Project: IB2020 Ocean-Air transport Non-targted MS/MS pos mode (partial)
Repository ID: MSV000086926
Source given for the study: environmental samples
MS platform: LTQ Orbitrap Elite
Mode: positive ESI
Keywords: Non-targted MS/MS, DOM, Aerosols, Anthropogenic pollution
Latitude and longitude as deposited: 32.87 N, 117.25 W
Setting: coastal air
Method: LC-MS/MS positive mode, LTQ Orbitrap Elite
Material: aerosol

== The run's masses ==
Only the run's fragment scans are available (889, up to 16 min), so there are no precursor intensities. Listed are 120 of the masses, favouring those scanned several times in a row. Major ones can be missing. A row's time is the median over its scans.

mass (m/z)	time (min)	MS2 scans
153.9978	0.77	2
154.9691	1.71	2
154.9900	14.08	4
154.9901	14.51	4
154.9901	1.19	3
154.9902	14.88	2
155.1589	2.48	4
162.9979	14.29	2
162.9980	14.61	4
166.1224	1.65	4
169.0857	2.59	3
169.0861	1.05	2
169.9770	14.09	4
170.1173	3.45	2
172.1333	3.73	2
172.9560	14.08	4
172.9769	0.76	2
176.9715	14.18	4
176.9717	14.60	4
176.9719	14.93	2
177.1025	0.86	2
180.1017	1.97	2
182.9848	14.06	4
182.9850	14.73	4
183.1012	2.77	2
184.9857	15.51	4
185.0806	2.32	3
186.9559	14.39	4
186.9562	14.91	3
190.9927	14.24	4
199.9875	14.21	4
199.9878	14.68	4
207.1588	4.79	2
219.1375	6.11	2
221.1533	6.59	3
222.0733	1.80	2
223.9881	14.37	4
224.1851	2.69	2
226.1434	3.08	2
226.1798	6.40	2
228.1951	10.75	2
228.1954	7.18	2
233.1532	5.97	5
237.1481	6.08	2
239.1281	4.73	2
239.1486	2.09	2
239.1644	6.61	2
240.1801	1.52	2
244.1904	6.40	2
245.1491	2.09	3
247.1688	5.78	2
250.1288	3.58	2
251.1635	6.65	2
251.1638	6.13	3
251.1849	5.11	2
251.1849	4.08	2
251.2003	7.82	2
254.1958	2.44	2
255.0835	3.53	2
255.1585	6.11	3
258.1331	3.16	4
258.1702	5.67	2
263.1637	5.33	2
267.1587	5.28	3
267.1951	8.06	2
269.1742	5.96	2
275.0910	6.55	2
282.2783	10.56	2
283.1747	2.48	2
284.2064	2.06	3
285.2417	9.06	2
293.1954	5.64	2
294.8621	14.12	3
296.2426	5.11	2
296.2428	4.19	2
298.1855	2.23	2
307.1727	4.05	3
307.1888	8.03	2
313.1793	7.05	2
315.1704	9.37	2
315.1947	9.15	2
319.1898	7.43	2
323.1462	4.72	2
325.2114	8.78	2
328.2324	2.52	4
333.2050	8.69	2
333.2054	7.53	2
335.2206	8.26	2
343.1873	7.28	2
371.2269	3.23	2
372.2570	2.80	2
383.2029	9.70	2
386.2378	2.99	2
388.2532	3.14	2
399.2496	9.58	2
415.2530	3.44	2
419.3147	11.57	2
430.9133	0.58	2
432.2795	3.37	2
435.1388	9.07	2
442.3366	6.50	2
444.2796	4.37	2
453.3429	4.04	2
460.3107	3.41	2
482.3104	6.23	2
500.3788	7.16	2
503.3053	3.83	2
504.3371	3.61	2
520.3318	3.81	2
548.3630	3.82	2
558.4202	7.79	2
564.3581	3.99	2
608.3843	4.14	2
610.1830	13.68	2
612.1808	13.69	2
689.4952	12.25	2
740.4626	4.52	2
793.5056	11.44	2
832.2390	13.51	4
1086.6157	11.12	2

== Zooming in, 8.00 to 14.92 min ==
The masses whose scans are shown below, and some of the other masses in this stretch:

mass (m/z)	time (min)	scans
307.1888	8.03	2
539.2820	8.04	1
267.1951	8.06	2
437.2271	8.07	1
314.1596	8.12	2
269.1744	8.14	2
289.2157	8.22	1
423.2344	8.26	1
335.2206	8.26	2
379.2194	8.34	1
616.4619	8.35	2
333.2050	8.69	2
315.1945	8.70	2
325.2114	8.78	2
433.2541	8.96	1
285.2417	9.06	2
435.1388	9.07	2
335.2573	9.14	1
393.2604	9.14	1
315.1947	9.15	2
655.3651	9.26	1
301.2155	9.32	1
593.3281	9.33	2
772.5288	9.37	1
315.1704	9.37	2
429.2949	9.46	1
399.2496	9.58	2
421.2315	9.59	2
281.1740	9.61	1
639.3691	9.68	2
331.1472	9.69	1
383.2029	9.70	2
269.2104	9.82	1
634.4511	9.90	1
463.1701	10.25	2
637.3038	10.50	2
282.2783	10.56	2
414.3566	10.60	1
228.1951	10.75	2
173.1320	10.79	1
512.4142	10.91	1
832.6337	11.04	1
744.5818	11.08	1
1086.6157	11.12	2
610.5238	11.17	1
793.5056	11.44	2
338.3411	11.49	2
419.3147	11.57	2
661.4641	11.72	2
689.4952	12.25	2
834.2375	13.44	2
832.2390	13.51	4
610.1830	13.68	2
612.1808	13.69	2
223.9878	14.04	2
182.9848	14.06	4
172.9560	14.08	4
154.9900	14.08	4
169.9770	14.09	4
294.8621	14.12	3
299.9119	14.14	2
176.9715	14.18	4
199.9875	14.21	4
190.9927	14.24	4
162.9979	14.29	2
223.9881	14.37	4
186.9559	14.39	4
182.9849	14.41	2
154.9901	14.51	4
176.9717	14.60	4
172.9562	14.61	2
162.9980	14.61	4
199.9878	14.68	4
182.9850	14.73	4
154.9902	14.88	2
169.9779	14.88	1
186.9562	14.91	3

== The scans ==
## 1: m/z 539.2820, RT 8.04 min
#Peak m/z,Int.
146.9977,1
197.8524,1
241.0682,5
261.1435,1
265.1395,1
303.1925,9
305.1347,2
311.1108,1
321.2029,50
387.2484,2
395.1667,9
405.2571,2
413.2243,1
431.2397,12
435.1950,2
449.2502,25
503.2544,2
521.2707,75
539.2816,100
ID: C26H44NaO10+; most likely C26H44O10 as [M+Na]+. No structure assigned.
Peak assignments: m/z 241.0682 C9H14NaO6+ | m/z 303.1925 C17H28NaO3+ | m/z 321.2029 C17H30NaO4+ | m/z 395.1667 C18H28NaO8+ (loss of C8H16O2) | m/z 521.2707 C26H42NaO9+ (loss of H2O) | m/z 539.2816 precursor

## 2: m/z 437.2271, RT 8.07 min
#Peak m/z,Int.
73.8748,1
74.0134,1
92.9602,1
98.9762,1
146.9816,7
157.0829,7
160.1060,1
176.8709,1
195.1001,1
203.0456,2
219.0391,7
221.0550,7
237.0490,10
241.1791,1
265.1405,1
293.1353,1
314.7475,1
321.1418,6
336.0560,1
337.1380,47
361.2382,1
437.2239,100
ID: C18H39NaO8P+; most likely C18H39O8P as [M+Na]+. No structure assigned. Likely class: Organic phosphoric acids and derivatives.
Possible structures for C18H39O8P [M+Na]+ (probability): bis(2-butoxyethyl) 2-(4-hydroxybutoxy)ethyl phosphate, CCCCOCCOP(=O)(OCCOCCCC)OCCOCCCCO: 36% | bis(2-butoxyethyl) 2-(3-hydroxybutoxy)ethyl phosphate, CCCCOCCOP(=O)(OCCOCCCC)OCCOCCC(C)O: 25% | bis(2-butoxyethyl) 2-(2-hydroxybutoxy)ethyl phosphate, CCCCOCCOP(=O)(OCCOCCCC)OCCOCC(O)CC (in silico): 4% | other: 35%
Peak assignments: m/z 146.9816 C2H5NaO4P+ | m/z 157.0829 C6H14NaO3+ | m/z 219.0391 C6H13NaO5P+ | m/z 221.0550 C6H15NaO5P+ | m/z 237.0490 C6H15NaO6P+ | m/z 321.1418 C12H27NaO6P+ (loss of C6H12O2) | m/z 337.1380 C12H27NaO7P+ (loss of C6H12O) | m/z 437.2239 precursor

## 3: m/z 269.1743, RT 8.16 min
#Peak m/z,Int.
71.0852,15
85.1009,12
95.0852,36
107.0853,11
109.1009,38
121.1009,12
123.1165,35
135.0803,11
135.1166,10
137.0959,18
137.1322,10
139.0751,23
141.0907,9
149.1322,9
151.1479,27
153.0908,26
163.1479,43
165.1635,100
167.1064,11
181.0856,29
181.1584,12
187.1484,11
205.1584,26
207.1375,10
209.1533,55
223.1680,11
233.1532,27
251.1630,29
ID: Composition C15H25O4+; not identified further.
Peak assignments: m/z 71.0852 C5H11+ (loss of C10H14O4) | m/z 85.1009 C6H13+ (loss of C9H12O4) | m/z 95.0852 C7H11+ (loss of C8H14O4) | m/z 107.0853 C8H11+ (loss of C7H14O4) | m/z 109.1009 C8H13+ (loss of C7H12O4) | m/z 121.1009 C9H13+ (loss of C6H12O4) | m/z 123.1165 C9H15+ (loss of C6H10O4) | m/z 135.0803 C9H11O+ (loss of C6H14O3) | m/z 135.1166 C10H15+ (loss of C5H10O4) | m/z 137.0959 C9H13O+ (loss of C6H12O3) | m/z 137.1322 C10H17+ (loss of C5H8O4) | m/z 139.0751 C8H11O2+ (loss of C7H14O2) | m/z 141.0907 C8H13O2+ (loss of C7H12O2) | m/z 149.1322 C11H17+ (loss of C4H8O4) | m/z 151.1479 C11H19+ (loss of C4H6O4) | m/z 153.0908 C9H13O2+ (loss of C6H12O2) | m/z 163.1479 C12H19+ (loss of C3H6O4) | m/z 165.1635 C12H21+ (loss of C3H4O4) | m/z 167.1064 C10H15O2+ (loss of C5H10O2) | m/z 181.0856 C10H13O3+ (loss of C5H12O) | m/z 181.1584 C12H21O+ (loss of C3H4O3) | m/z 187.1484 C14H19+ | m/z 205.1584 C14H21O+ (loss of CH2O2 + H2O) | m/z 207.1375 C13H19O2+ (loss of C2H6O2) | m/z 209.1533 C13H21O2+ (loss of C2H4O2) | m/z 223.1680 C14H23O2+ (loss of CH2O2) | m/z 233.1532 C15H21O2+ (loss of 2 H2O) | m/z 251.1630 C15H23O3+ (loss of H2O)

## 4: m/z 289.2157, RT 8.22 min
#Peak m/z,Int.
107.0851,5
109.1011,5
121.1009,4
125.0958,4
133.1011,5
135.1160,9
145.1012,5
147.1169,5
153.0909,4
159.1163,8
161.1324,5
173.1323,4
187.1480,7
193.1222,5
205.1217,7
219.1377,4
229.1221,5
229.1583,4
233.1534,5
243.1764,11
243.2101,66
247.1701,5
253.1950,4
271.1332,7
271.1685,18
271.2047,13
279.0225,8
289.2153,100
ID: Composition C19H29O2+; not identified further.
Peak assignments: m/z 107.0851 C8H11+ (loss of C11H18O2) | m/z 109.1011 C8H13+ (loss of C11H16O2) | m/z 121.1009 C9H13+ (loss of C10H16O2) | m/z 125.0958 C8H13O+ (loss of C11H16O) | m/z 133.1011 C10H13+ (loss of C9H16O2) | m/z 135.1160 C10H15+ (loss of C9H14O2) | m/z 145.1012 C11H13+ (loss of C8H16O2) | m/z 147.1169 C11H15+ (loss of C8H14O2) | m/z 153.0909 C9H13O2+ (loss of C10H16) | m/z 159.1163 C12H15+ (loss of C7H14O2) | m/z 161.1324 C12H17+ (loss of C7H12O2) | m/z 173.1323 C13H17+ (loss of C6H12O2) | m/z 187.1480 C14H19+ (loss of C5H10O2) | m/z 193.1222 C12H17O2+ (loss of C7H12) | m/z 205.1217 C13H17O2+ (loss of C6H12) | m/z 219.1377 C14H19O2+ (loss of C5H10) | m/z 229.1583 C16H21O+ (loss of C3H8O) | m/z 233.1534 C15H21O2+ (loss of C4H8) | m/z 243.2101 C18H27+ (loss of CH2O2) | m/z 253.1950 C19H25+ (loss of 2 H2O) | m/z 271.2047 C19H27O+ (loss of H2O) | m/z 289.2153 precursor

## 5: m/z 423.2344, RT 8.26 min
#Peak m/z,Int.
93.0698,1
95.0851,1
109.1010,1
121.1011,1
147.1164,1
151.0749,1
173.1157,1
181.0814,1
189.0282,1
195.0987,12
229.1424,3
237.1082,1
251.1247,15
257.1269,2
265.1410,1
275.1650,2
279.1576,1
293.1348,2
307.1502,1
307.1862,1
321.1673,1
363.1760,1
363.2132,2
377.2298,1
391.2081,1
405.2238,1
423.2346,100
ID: C21H36NaO7+; most likely C21H36O7 as [M+Na]+. No structure assigned.
Peak assignments: m/z 109.1010 C8H13+ | m/z 147.1164 C11H15+ | m/z 151.0749 C9H11O2+ | m/z 195.0987 C9H16NaO3+ | m/z 229.1424 C12H21O4+ (loss of C9H15NaO3) | m/z 237.1082 C11H18NaO4+ (loss of C10H18O3) | m/z 251.1247 C12H20NaO4+ (loss of C9H16O3) | m/z 279.1576 C16H23O4+ | m/z 293.1348 C14H22NaO5+ (loss of C7H14O2) | m/z 307.1502 C15H24NaO5+ (loss of C6H12O2) | m/z 307.1862 C16H28NaO4+ (loss of C5H8O3) | m/z 363.1760 C18H28NaO6+ (loss of C3H8O) | m/z 363.2132 C19H32NaO5+ (loss of C2H4O2) | m/z 391.2081 C20H32NaO6+ (loss of CH4O) | m/z 405.2238 C21H34NaO6+ (loss of H2O) | m/z 423.2346 precursor

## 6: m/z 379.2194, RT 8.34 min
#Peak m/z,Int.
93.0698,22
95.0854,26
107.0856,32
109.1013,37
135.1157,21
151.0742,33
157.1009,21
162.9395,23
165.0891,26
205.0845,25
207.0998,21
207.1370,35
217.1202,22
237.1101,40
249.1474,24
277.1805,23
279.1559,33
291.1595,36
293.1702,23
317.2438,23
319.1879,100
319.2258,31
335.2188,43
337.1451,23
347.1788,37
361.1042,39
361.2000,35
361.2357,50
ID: Composition C18H32N2NaO5+; not identified further. This ion alone may not settle the call.
Peak assignments: m/z 93.0698 C7H9+ | m/z 95.0854 C7H11+ | m/z 107.0856 C8H11+ | m/z 109.1013 C8H13+ | m/z 135.1157 C10H15+ | m/z 151.0742 C9H11O2+ | m/z 157.1009 C12H13+ | m/z 165.0891 C8H14NaO2+ | m/z 205.0845 C12H13O3+ | m/z 207.1370 C13H19O2+ (loss of C5H13N2NaO3) | m/z 217.1202 C12H18NaO2+ (loss of C6H14N2O3) | m/z 237.1101 C11H18NaO4+ (loss of C7H14N2O) | m/z 249.1474 C15H21O3+ | m/z 279.1559 C14H24NaO4+ (loss of C4H8N2O) | m/z 291.1595 C17H23O4+ | m/z 293.1702 C15H26NaO4+ (loss of C3H6N2O) | m/z 319.1879 C17H28NaO4+ (loss of CH4N2O)

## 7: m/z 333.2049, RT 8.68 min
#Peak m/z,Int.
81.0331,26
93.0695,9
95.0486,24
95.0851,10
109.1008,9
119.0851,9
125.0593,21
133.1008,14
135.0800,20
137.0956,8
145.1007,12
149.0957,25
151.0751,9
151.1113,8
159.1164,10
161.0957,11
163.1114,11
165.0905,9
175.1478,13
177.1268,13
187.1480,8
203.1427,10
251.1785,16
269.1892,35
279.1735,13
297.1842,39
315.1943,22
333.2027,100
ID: [M+H]+ of C20H28O4. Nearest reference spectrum 5-[2-(furan-3-yl)ethyl]-8-hydroxy-5,6,8a-trimethyl-3,4,4a,6,7,8-hexahydronaphthalene-1-carboxylic acid, C1=C(C(=O)O)C2(C)C(O)CC(C)C(C)(CCc3ccoc3)C2CC1; the fit is partial, so an isomer is as likely.
Peak assignments: m/z 81.0331 C5H5O+ | m/z 93.0695 C7H9+ | m/z 95.0486 C6H7O+ | m/z 95.0851 C7H11+ | m/z 109.1008 C8H13+ | m/z 119.0851 C9H11+ | m/z 125.0593 C7H9O2+ | m/z 133.1008 C10H13+ | m/z 135.0800 C9H11O+ (loss of C11H18O3) | m/z 145.1007 C11H13+ (loss of C9H16O4) | m/z 149.0957 C10H13O+ (loss of C10H16O3) | m/z 151.0751 C9H11O2+ (loss of C11H18O2) | m/z 159.1164 C12H15+ (loss of C8H14O4) | m/z 161.0957 C11H13O+ (loss of C9H16O3) | m/z 163.1114 C11H15O+ (loss of C9H14O3) | m/z 175.1478 C13H19+ (loss of C7H10O4) | m/z 187.1480 C14H19+ (loss of C6H10O4) | m/z 203.1427 C14H19O+ (loss of C6H10O3) | m/z 251.1785 C19H23+ | m/z 269.1892 C19H25O+ (loss of CH2O2 + H2O) | m/z 279.1735 C20H23O+ (loss of 3 H2O) | m/z 297.1842 C20H25O2+ (loss of 2 H2O) | m/z 315.1943 C20H27O3+ (loss of H2O) | m/z 333.2027 precursor

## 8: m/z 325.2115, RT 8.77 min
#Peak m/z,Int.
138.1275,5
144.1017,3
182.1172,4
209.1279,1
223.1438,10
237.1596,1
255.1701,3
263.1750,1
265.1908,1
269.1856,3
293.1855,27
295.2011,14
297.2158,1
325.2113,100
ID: Composition C17H29N2O4+; not identified further.
Peak assignments: m/z 138.1275 C9H16N+ (loss of C8H13NO4) | m/z 144.1017 C7H14NO2+ (loss of C10H15NO2) | m/z 182.1172 C10H16NO2+ (loss of C7H13NO2) | m/z 209.1279 C11H17N2O2+ (loss of C6H12O2) | m/z 223.1438 C12H19N2O2+ (loss of C5H10O2) | m/z 255.1701 C13H23N2O3+ (loss of C4H6O) | m/z 263.1750 C15H23N2O2+ (loss of C2H6O2) | m/z 269.1856 C14H25N2O3+ (loss of C3H4O) | m/z 293.1855 C16H25N2O3+ (loss of CH4O) | m/z 295.2011 C16H27N2O3+ (loss of CH2O) | m/z 325.2113 precursor

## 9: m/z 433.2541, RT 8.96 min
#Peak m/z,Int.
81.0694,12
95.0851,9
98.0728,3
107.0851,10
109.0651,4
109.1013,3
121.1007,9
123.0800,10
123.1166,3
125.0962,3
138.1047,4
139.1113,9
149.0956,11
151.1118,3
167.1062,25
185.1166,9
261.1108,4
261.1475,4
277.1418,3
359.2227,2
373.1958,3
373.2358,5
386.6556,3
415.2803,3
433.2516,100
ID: Formula candidates: C20H37N2O8+ 0.19. Small ions: 151.1118 C10H15O+, 149.0956 C10H13O+, 139.1113 C9H15O+, 125.0962 C8H13O+, 123.1166 C9H15+, 123.0800 C8H11O+, 121.1007 C9H13+, 109.1013 C8H13+, 109.0651 C7H9O+, 107.0851 C8H11+, 95.0851 C7H11+, 81.0694 C6H9+.

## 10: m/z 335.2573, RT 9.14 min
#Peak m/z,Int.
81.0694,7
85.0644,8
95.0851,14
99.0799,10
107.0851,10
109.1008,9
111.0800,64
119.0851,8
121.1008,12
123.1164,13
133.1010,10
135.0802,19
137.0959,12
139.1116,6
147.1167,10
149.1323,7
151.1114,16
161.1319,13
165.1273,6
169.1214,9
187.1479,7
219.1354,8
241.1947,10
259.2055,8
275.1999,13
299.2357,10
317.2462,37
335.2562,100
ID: C21H35O3+; most likely C21H34O3 as [M+H]+. No structure assigned.
Peak assignments: m/z 81.0694 C6H9+ | m/z 85.0644 C5H9O+ | m/z 95.0851 C7H11+ | m/z 99.0799 C6H11O+ | m/z 107.0851 C8H11+ | m/z 109.1008 C8H13+ | m/z 111.0800 C7H11O+ | m/z 119.0851 C9H11+ | m/z 121.1008 C9H13+ | m/z 123.1164 C9H15+ | m/z 133.1010 C10H13+ | m/z 135.0802 C9H11O+ | m/z 137.0959 C9H13O+ (loss of C12H22O2) | m/z 139.1116 C9H15O+ (loss of C12H20O2) | m/z 147.1167 C11H15+ (loss of C10H20O3) | m/z 149.1323 C11H17+ (loss of C10H18O3) | m/z 151.1114 C10H15O+ (loss of C11H20O2) | m/z 161.1319 C12H17+ (loss of C9H18O3) | m/z 165.1273 C11H17O+ (loss of C10H18O2) | m/z 169.1214 C10H17O2+ (loss of C11H18O) | m/z 187.1479 C14H19+ (loss of C7H16O3) | m/z 241.1947 C18H25+ | m/z 259.2055 C18H27O+ (loss of C3H8O2) | m/z 275.1999 C18H27O2+ (loss of C3H8O) | m/z 299.2357 C21H31O+ (loss of 2 H2O) | m/z 317.2462 C21H33O2+ (loss of H2O) | m/z 335.2562 precursor

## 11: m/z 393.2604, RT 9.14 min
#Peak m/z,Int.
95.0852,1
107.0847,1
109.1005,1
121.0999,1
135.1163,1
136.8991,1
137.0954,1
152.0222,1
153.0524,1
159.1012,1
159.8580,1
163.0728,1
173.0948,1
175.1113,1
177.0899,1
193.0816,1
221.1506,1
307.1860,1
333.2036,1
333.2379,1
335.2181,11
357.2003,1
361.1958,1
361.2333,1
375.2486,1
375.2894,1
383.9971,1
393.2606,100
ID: Best ion formula, uncertain: C21H38NaO5+.
Peak assignments: m/z 95.0852 C7H11+ | m/z 107.0847 C8H11+ | m/z 109.1005 C8H13+ | m/z 121.0999 C9H13+ | m/z 135.1163 C10H15+ | m/z 137.0954 C9H13O+ | m/z 153.0524 C6H10NaO3+ | m/z 159.1012 C8H15O3+ | m/z 163.0728 C8H12NaO2+ | m/z 173.0948 C12H13O+ | m/z 175.1113 C12H15O+ | m/z 177.0899 C11H13O2+ | m/z 221.1506 C12H22NaO2+ (loss of C9H16O3) | m/z 307.1860 C16H28NaO4+ (loss of C5H10O) | m/z 333.2036 C18H30NaO4+ (loss of C3H8O) | m/z 333.2379 C19H34NaO3+ (loss of C2H4O2) | m/z 335.2181 C18H32NaO4+ (loss of C3H6O) | m/z 361.2333 C20H34NaO4+ (loss of CH4O) | m/z 375.2486 C21H36NaO4+ (loss of H2O) | m/z 393.2606 precursor

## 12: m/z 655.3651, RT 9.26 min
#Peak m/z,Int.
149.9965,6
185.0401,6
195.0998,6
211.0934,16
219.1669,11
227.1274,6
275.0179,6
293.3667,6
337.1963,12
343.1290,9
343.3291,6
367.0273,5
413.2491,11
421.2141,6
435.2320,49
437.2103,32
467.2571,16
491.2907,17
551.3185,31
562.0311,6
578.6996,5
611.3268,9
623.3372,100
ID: C32H56NaO12+; most likely C32H56O12 as [M+Na]+. No structure assigned.
Peak assignments: m/z 211.0934 C9H16NaO4+ | m/z 227.1274 C12H19O4+ | m/z 275.0179 C13H7O7+ | m/z 337.1963 C17H30NaO5+ | m/z 413.2491 C20H38NaO7+ | m/z 623.3372 C31H52NaO11+ (loss of CH4O)

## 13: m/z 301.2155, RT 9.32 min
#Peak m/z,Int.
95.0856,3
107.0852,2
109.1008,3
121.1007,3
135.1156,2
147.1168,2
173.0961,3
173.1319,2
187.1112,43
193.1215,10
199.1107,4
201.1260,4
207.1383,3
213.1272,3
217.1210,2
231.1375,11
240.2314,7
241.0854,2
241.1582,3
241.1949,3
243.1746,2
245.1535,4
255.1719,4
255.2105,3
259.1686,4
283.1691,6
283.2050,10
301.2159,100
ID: Composition C20H29O2+; not identified further.
Peak assignments: m/z 95.0856 C7H11+ | m/z 107.0852 C8H11+ (loss of C12H18O2) | m/z 109.1008 C8H13+ (loss of C12H16O2) | m/z 121.1007 C9H13+ (loss of C11H16O2) | m/z 135.1156 C10H15+ (loss of C10H14O2) | m/z 147.1168 C11H15+ (loss of C9H14O2) | m/z 173.0961 C12H13O+ (loss of C8H16O) | m/z 173.1319 C13H17+ (loss of C7H12O2) | m/z 187.1112 C13H15O+ (loss of C7H14O) | m/z 193.1215 C12H17O2+ (loss of C8H12) | m/z 199.1107 C14H15O+ (loss of C6H14O) | m/z 201.1260 C14H17O+ (loss of C6H12O) | m/z 207.1383 C13H19O2+ (loss of C7H10) | m/z 213.1272 C15H17O+ (loss of C5H12O) | m/z 217.1210 C14H17O2+ (loss of C6H12) | m/z 231.1375 C15H19O2+ (loss of C5H10) | m/z 241.1582 C17H21O+ (loss of C3H8O) | m/z 241.1949 C18H25+ (loss of C2H4O2) | m/z 243.1746 C17H23O+ (loss of C3H6O) | m/z 245.1535 C16H21O2+ (loss of C4H8) | m/z 255.2105 C19H27+ (loss of CH2O2) | m/z 259.1686 C17H23O2+ (loss of C3H6) | m/z 283.2050 C20H27O+ (loss of H2O) | m/z 301.2159 precursor

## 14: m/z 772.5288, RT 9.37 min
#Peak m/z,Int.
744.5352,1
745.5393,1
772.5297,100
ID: C39H71N7NaO7+; most likely C39H71N7O7 as [M+Na]+. No structure assigned. This ion alone may not settle the call.
Peak assignments: m/z 744.5352 C38H71N7NaO6+ (loss of CO) | m/z 772.5297 precursor

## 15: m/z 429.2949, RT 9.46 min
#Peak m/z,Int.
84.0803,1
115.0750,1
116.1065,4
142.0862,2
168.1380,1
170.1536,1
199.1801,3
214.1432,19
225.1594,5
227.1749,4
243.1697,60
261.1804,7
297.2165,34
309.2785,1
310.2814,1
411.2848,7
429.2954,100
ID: Composition C22H41N2O6+; not identified further.
Peak assignments: m/z 116.1065 C6H14NO+ | m/z 199.1801 C11H23N2O+ | m/z 214.1432 C11H20NO3+ | m/z 225.1594 C12H21N2O2+ | m/z 227.1749 C12H23N2O2+ | m/z 243.1697 C12H23N2O3+ (loss of C10H18O3) | m/z 261.1804 C12H25N2O4+ (loss of C10H16O2) | m/z 297.2165 C16H29N2O3+ (loss of C6H12O3) | m/z 411.2848 C22H39N2O5+ (loss of H2O) | m/z 429.2954 precursor

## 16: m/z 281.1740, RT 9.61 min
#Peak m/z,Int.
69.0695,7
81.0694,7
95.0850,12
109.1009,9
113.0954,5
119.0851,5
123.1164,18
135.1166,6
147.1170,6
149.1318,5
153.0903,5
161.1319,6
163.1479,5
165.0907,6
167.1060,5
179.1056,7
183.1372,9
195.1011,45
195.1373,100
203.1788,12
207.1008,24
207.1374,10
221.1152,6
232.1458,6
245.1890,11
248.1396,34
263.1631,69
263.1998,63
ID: C16H25O4+; most likely C16H24O4 as [M+H]+. No structure assigned.
Peak assignments: m/z 69.0695 C5H9+ | m/z 81.0694 C6H9+ | m/z 95.0850 C7H11+ (loss of C9H14O4) | m/z 109.1009 C8H13+ (loss of C8H12O4) | m/z 113.0954 C7H13O+ (loss of C9H12O3) | m/z 119.0851 C9H11+ (loss of C7H14O4) | m/z 123.1164 C9H15+ (loss of C7H10O4) | m/z 135.1166 C10H15+ (loss of C6H10O4) | m/z 147.1170 C11H15+ (loss of C5H10O4) | m/z 149.1318 C11H17+ (loss of C5H8O4) | m/z 153.0903 C9H13O2+ (loss of C7H12O2) | m/z 161.1319 C12H17+ (loss of C4H8O4) | m/z 163.1479 C12H19+ (loss of C4H6O4) | m/z 165.0907 C10H13O2+ (loss of C6H12O2) | m/z 167.1060 C10H15O2+ (loss of C6H10O2) | m/z 179.1056 C11H15O2+ (loss of C5H10O2) | m/z 183.1372 C11H19O2+ (loss of C5H6O2) | m/z 195.1011 C11H15O3+ (loss of C5H10O) | m/z 195.1373 C12H19O2+ (loss of C4H6O2) | m/z 203.1788 C15H23+ (loss of CH2O4) | m/z 207.1008 C12H15O3+ (loss of C4H10O) | m/z 207.1374 C13H19O2+ (loss of C3H6O2) | m/z 248.1396 C15H20O3+• | m/z 263.1631 C16H23O3+ (loss of H2O)

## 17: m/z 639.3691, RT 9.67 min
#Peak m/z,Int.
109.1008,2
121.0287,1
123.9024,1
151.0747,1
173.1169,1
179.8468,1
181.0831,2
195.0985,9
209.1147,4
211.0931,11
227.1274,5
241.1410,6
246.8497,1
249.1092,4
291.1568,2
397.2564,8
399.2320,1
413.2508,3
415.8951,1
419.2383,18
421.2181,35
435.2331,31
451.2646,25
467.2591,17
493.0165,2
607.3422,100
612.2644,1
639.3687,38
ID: C32H56NaO11+; most likely C32H56O11 as [M+Na]+. No structure assigned.
Peak assignments: m/z 195.0985 C9H16NaO3+ | m/z 209.1147 C10H18NaO3+ | m/z 211.0931 C9H16NaO4+ | m/z 227.1274 C12H19O4+ | m/z 241.1410 C11H22NaO4+ | m/z 419.2383 C22H36NaO6+ | m/z 421.2181 C21H34NaO7+ | m/z 435.2331 C22H36NaO7+ | m/z 451.2646 C23H40NaO7+ (loss of C9H16O4) | m/z 467.2591 C23H40NaO8+ (loss of C9H16O3) | m/z 607.3422 C31H52NaO10+ (loss of CH4O) | m/z 639.3687 precursor

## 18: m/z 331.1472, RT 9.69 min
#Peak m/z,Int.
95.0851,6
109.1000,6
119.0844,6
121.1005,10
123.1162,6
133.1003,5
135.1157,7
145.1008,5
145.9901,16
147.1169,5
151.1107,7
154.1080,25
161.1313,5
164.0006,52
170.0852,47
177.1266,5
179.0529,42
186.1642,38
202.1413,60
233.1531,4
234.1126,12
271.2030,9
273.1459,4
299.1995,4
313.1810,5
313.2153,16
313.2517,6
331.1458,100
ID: Small ions: 161.1313 C12H17+, 154.1080 C6H12N5+, 147.1169 C11H15+, 145.1008 C11H13+, 133.1003 C10H13+, 123.1162 C9H15+, 121.1005 C9H13+, 95.0851 C7H11+.

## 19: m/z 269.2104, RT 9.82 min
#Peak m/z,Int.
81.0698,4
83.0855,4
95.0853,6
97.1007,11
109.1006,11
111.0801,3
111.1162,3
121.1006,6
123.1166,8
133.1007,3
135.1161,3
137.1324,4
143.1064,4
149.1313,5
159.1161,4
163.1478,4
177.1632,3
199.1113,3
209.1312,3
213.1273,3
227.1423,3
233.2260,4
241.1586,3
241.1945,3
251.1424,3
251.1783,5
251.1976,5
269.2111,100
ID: Composition C16H29O3+; not identified further.
Possible structures for C16H28O3 [M+H]+ (probability): 3-dodecyloxolane-2,5-dione, CCCCCCCCCCCCC1CC(=O)OC1=O: 12% | CCC1(C)OC1CCC(C)CCCC(C)=CC(=O)O: 6% | NP45, CC1(C)CCCC2(C)C1CCC(C)(O)C2CC(=O)O: 4% | other: 78%
Peak assignments: m/z 81.0698 C6H9+ (loss of C10H20O3) | m/z 83.0855 C6H11+ (loss of C10H18O3) | m/z 95.0853 C7H11+ (loss of C9H18O3) | m/z 97.1007 C7H13+ (loss of C9H16O3) | m/z 109.1006 C8H13+ (loss of C8H16O3) | m/z 111.0801 C7H11O+ (loss of C9H18O2) | m/z 111.1162 C8H15+ (loss of C8H14O3) | m/z 121.1006 C9H13+ (loss of C7H16O3) | m/z 123.1166 C9H15+ (loss of C7H14O3) | m/z 133.1007 C10H13+ | m/z 135.1161 C10H15+ (loss of C6H14O3) | m/z 137.1324 C10H17+ (loss of C6H12O3) | m/z 143.1064 C8H15O2+ (loss of C8H14O) | m/z 149.1313 C11H17+ (loss of C5H12O3) | m/z 163.1478 C12H19+ (loss of C4H10O3) | m/z 177.1632 C13H21+ (loss of C3H8O3) | m/z 269.2111 precursor

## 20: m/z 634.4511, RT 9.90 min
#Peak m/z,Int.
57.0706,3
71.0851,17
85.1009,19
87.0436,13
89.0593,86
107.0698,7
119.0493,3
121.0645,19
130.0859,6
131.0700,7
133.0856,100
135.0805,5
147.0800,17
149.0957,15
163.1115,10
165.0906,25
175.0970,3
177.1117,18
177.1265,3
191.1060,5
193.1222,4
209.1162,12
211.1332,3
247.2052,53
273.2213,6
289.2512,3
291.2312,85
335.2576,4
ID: Composition C33H64NO10+; not identified further.
Peak assignments: m/z 71.0851 C5H11+ | m/z 85.1009 C6H13+ | m/z 87.0436 C4H7O2+ | m/z 89.0593 C4H9O2+ | m/z 107.0698 C4H11O3+ | m/z 121.0645 C8H9O+ | m/z 131.0700 C6H11O3+ | m/z 133.0856 C6H13O3+ | m/z 135.0805 C9H11O+ | m/z 147.0800 C10H11O+ | m/z 149.0957 C10H13O+ | m/z 163.1115 C11H15O+ | m/z 165.0906 C10H13O2+ | m/z 177.1117 C8H17O4+ | m/z 191.1060 C12H15O2+ | m/z 193.1222 C12H17O2+ | m/z 209.1162 C12H17O3+ | m/z 247.2052 C17H27O+ | m/z 273.2213 C19H29O+ | m/z 291.2312 C19H31O2+ | m/z 335.2576 C21H35O3+

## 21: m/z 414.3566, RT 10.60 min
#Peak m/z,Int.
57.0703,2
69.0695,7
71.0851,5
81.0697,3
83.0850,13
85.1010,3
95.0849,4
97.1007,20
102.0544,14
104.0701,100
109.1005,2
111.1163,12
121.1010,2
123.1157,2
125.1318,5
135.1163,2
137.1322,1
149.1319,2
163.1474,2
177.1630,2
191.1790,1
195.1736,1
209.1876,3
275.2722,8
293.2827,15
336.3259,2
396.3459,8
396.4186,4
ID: Composition C24H48NO4+; not identified further.
Peak assignments: m/z 69.0695 C5H9+ | m/z 71.0851 C5H11+ | m/z 83.0850 C6H11+ | m/z 97.1007 C7H13+ | m/z 102.0544 C4H8NO2+ | m/z 104.0701 C4H10NO2+ | m/z 111.1163 C8H15+ | m/z 125.1318 C9H17+ | m/z 293.2827 C20H37O+ (loss of C4H11NO3) | m/z 396.3459 C24H46NO3+ (loss of H2O)

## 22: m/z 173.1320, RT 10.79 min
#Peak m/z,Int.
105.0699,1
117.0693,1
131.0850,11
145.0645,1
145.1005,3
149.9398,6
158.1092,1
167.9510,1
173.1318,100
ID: Composition C13H17+; not identified further.
Peak assignments: m/z 105.0699 C8H9+ (loss of C5H8) | m/z 117.0693 C9H9+ (loss of C4H8) | m/z 131.0850 C10H11+ (loss of C3H6) | m/z 145.1005 C11H13+ (loss of C2H4) | m/z 173.1318 precursor

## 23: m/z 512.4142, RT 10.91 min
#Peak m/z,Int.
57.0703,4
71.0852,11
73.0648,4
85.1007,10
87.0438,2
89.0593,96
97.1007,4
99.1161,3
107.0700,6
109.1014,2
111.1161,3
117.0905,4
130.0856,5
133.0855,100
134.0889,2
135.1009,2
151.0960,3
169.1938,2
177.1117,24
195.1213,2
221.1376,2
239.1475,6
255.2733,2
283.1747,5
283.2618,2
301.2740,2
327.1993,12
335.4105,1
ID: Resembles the [M+NH4]+ spectrum of Polidocanol (CCCCCCCCCCCCOCCOCCOCCOCCOCCOCCOCCOCCOCCO, m/z 600.4681); the precursor differs by -C4H8O2. Likely C26H54O8, observed as [M+NH4]+. The link is tentative.
Peak assignments: m/z 57.0703 C4H9+ | m/z 71.0852 C5H11+ | m/z 73.0648 C4H9O+ | m/z 85.1007 C6H13+ | m/z 87.0438 C4H7O2+ | m/z 89.0593 C4H9O2+ | m/z 97.1007 C7H13+ | m/z 99.1161 C7H15+ | m/z 107.0700 C4H11O3+ | m/z 111.1161 C8H15+ | m/z 117.0905 C6H13O2+ | m/z 133.0855 C6H13O3+ | m/z 135.1009 C6H15O3+ | m/z 151.0960 C6H15O4+ | m/z 169.1938 C12H25+ | m/z 177.1117 C8H17O4+ | m/z 195.1213 C8H19O5+ | m/z 221.1376 C10H21O5+ | m/z 239.1475 C10H23O6+ | m/z 283.1747 C12H27O7+ | m/z 327.1993 C14H31O8+ (loss of C12H27N)

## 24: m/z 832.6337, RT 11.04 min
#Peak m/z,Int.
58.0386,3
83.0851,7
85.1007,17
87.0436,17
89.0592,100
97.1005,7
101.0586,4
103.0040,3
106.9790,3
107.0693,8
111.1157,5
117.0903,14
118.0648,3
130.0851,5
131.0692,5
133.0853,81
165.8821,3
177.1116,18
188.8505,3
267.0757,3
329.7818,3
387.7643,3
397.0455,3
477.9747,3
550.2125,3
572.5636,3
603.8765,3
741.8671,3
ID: C42H90NO14+; most likely C42H86O14 as [M+NH4]+. No structure assigned. Likely class: Organooxygen compounds.
Peak assignments: m/z 83.0851 C6H11+ | m/z 85.1007 C6H13+ | m/z 87.0436 C4H7O2+ | m/z 89.0592 C4H9O2+ | m/z 97.1005 C7H13+ | m/z 101.0586 C5H9O2+ | m/z 107.0693 C4H11O3+ | m/z 111.1157 C8H15+ | m/z 117.0903 C6H13O2+ | m/z 131.0692 C6H11O3+ | m/z 133.0853 C6H13O3+ | m/z 177.1116 C8H17O4+

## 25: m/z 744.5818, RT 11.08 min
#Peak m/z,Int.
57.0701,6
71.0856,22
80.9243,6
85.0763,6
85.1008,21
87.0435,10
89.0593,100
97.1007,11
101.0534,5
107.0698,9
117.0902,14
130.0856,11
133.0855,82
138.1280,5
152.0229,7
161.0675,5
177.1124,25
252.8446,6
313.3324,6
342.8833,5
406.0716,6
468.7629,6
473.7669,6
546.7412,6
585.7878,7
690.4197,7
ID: C38H82NO12+; most likely C38H78O12 as [M+NH4]+. No structure assigned.
Possible structures for C38H78O12 [M+NH4]+ (probability): CCCCCCCCCCCCCCCCOCCOCCOCCOCCOCCOCCOCCOCCOCCOCCOCCO: 44% | other: 56%
Peak assignments: m/z 57.0701 C4H9+ | m/z 71.0856 C5H11+ | m/z 85.1008 C6H13+ | m/z 87.0435 C4H7O2+ | m/z 89.0593 C4H9O2+ | m/z 97.1007 C7H13+ | m/z 107.0698 C4H11O3+ | m/z 117.0902 C6H13O2+ | m/z 133.0855 C6H13O3+ | m/z 177.1124 C8H17O4+

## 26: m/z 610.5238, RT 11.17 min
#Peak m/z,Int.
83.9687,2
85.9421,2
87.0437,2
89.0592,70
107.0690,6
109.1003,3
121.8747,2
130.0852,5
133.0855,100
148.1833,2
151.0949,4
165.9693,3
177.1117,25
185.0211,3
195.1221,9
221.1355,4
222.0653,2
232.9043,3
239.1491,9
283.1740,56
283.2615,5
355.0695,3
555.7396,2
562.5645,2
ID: Best ion formula, uncertain: C33H72NO8+.
Peak assignments: m/z 107.0690 C4H11O3+ | m/z 195.1221 C8H19O5+ | m/z 239.1491 C10H23O6+ | m/z 283.1740 C12H27O7+ | m/z 283.2615 C18H35O2+

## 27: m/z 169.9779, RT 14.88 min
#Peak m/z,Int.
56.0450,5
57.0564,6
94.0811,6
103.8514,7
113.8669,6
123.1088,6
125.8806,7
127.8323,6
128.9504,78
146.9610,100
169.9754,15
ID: Reads as inorganic or metal-containing ion.

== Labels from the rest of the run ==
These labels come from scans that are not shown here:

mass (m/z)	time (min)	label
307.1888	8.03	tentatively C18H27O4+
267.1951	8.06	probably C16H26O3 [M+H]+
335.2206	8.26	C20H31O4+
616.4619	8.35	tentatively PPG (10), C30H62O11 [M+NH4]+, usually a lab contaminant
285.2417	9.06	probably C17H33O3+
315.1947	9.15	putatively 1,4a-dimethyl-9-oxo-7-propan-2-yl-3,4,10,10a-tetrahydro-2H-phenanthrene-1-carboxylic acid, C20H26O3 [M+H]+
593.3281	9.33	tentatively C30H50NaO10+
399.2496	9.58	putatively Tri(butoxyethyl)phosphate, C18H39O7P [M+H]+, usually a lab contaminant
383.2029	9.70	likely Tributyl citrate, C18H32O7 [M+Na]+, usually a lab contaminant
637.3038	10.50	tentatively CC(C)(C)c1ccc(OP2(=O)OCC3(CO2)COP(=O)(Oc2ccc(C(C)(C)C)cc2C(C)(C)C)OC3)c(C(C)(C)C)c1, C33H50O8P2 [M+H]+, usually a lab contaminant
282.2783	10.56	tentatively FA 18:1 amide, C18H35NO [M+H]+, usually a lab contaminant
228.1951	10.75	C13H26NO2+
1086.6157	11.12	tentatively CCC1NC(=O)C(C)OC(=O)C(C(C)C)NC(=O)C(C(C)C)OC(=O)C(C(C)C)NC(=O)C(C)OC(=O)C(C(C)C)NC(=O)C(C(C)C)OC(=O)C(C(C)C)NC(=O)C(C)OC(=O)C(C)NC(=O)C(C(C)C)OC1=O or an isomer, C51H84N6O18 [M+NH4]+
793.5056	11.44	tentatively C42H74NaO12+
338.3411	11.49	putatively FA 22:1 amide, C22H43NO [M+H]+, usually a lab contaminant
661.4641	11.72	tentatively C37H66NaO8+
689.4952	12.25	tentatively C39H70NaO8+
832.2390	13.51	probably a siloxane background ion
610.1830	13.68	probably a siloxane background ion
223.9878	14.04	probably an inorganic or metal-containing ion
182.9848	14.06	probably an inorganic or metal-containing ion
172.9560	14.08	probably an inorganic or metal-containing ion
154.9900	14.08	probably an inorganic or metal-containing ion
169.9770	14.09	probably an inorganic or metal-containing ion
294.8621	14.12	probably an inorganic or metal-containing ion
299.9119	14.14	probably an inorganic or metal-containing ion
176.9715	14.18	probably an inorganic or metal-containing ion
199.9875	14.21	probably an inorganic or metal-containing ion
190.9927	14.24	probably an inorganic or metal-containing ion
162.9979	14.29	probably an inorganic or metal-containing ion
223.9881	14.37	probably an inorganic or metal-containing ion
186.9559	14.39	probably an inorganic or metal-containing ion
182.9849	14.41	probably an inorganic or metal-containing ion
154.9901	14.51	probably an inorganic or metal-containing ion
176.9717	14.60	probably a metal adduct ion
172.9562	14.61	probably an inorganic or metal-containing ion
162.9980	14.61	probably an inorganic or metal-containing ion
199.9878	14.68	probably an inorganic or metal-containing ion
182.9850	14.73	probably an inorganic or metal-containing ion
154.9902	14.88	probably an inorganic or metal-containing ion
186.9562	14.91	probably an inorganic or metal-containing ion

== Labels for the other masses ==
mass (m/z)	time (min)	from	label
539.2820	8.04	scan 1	probably C26H44O10 [M+Na]+
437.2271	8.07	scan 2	probably C18H39O8P [M+Na]+
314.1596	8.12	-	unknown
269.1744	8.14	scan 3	C15H25O4+
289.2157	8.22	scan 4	C19H29O2+
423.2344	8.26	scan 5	probably C21H36O7 [M+Na]+
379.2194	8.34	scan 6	probably C18H32N2NaO5+
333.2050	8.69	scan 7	tentatively 5-[2-(furan-3-yl)ethyl]-8-hydroxy-5,6,8a-trimethyl-3,4,4a,6,7,8-hexahydronaphthalene-1-carboxylic acid or an isomer, C20H28O4 [M+H]+
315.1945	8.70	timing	probably [M+H-H2O]+ of the molecule that gives 333.2050 (C20H28O4)
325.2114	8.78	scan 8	C17H29N2O4+
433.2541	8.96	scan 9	unknown
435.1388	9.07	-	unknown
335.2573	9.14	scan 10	probably C21H34O3 [M+H]+
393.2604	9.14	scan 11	tentatively C21H38NaO5+
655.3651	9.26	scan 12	probably C32H56O12 [M+Na]+
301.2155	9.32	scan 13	C20H29O2+
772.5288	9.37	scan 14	probably C39H71N7O7 [M+Na]+
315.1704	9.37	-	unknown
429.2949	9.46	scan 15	C22H41N2O6+
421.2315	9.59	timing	probably [M+Na]+ of the molecule that gives 399.2496 (putatively Tri(butoxyethyl)phosphate), usually a lab contaminant
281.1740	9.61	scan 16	probably C16H24O4 [M+H]+
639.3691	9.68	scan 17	probably C32H56O11 [M+Na]+
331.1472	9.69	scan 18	unknown
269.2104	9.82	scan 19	C16H29O3+
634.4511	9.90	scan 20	C33H64NO10+
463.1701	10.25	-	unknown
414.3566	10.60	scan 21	C24H48NO4+
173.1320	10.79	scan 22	C13H17+
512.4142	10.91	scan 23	probably C26H54O8 [M+NH4]+
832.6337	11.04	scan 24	probably C42H86O14 [M+NH4]+
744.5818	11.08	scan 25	probably C38H78O12 [M+NH4]+
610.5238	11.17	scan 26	tentatively C33H72NO8+
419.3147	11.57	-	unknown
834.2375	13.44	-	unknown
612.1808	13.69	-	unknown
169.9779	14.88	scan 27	probably an inorganic or metal-containing ion

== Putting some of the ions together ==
- At 8.69 min, 2 masses probably come from one molecule, tentatively 5-[2-(furan-3-yl)ethyl]-8-hydroxy-5,6,8a-trimethyl-3,4,4a,6,7,8-hexahydronaphthalene-1-carboxylic acid or an isomer (C20H28O4): 333.2050 [M+H]+ and 315.1945 [M+H-H2O]+.
- At 9.58 min, 2 masses probably come from one molecule, putatively Tri(butoxyethyl)phosphate (C18H39O7P), usually a lab contaminant: 399.2496 [M+H]+ and 421.2315 [M+Na]+.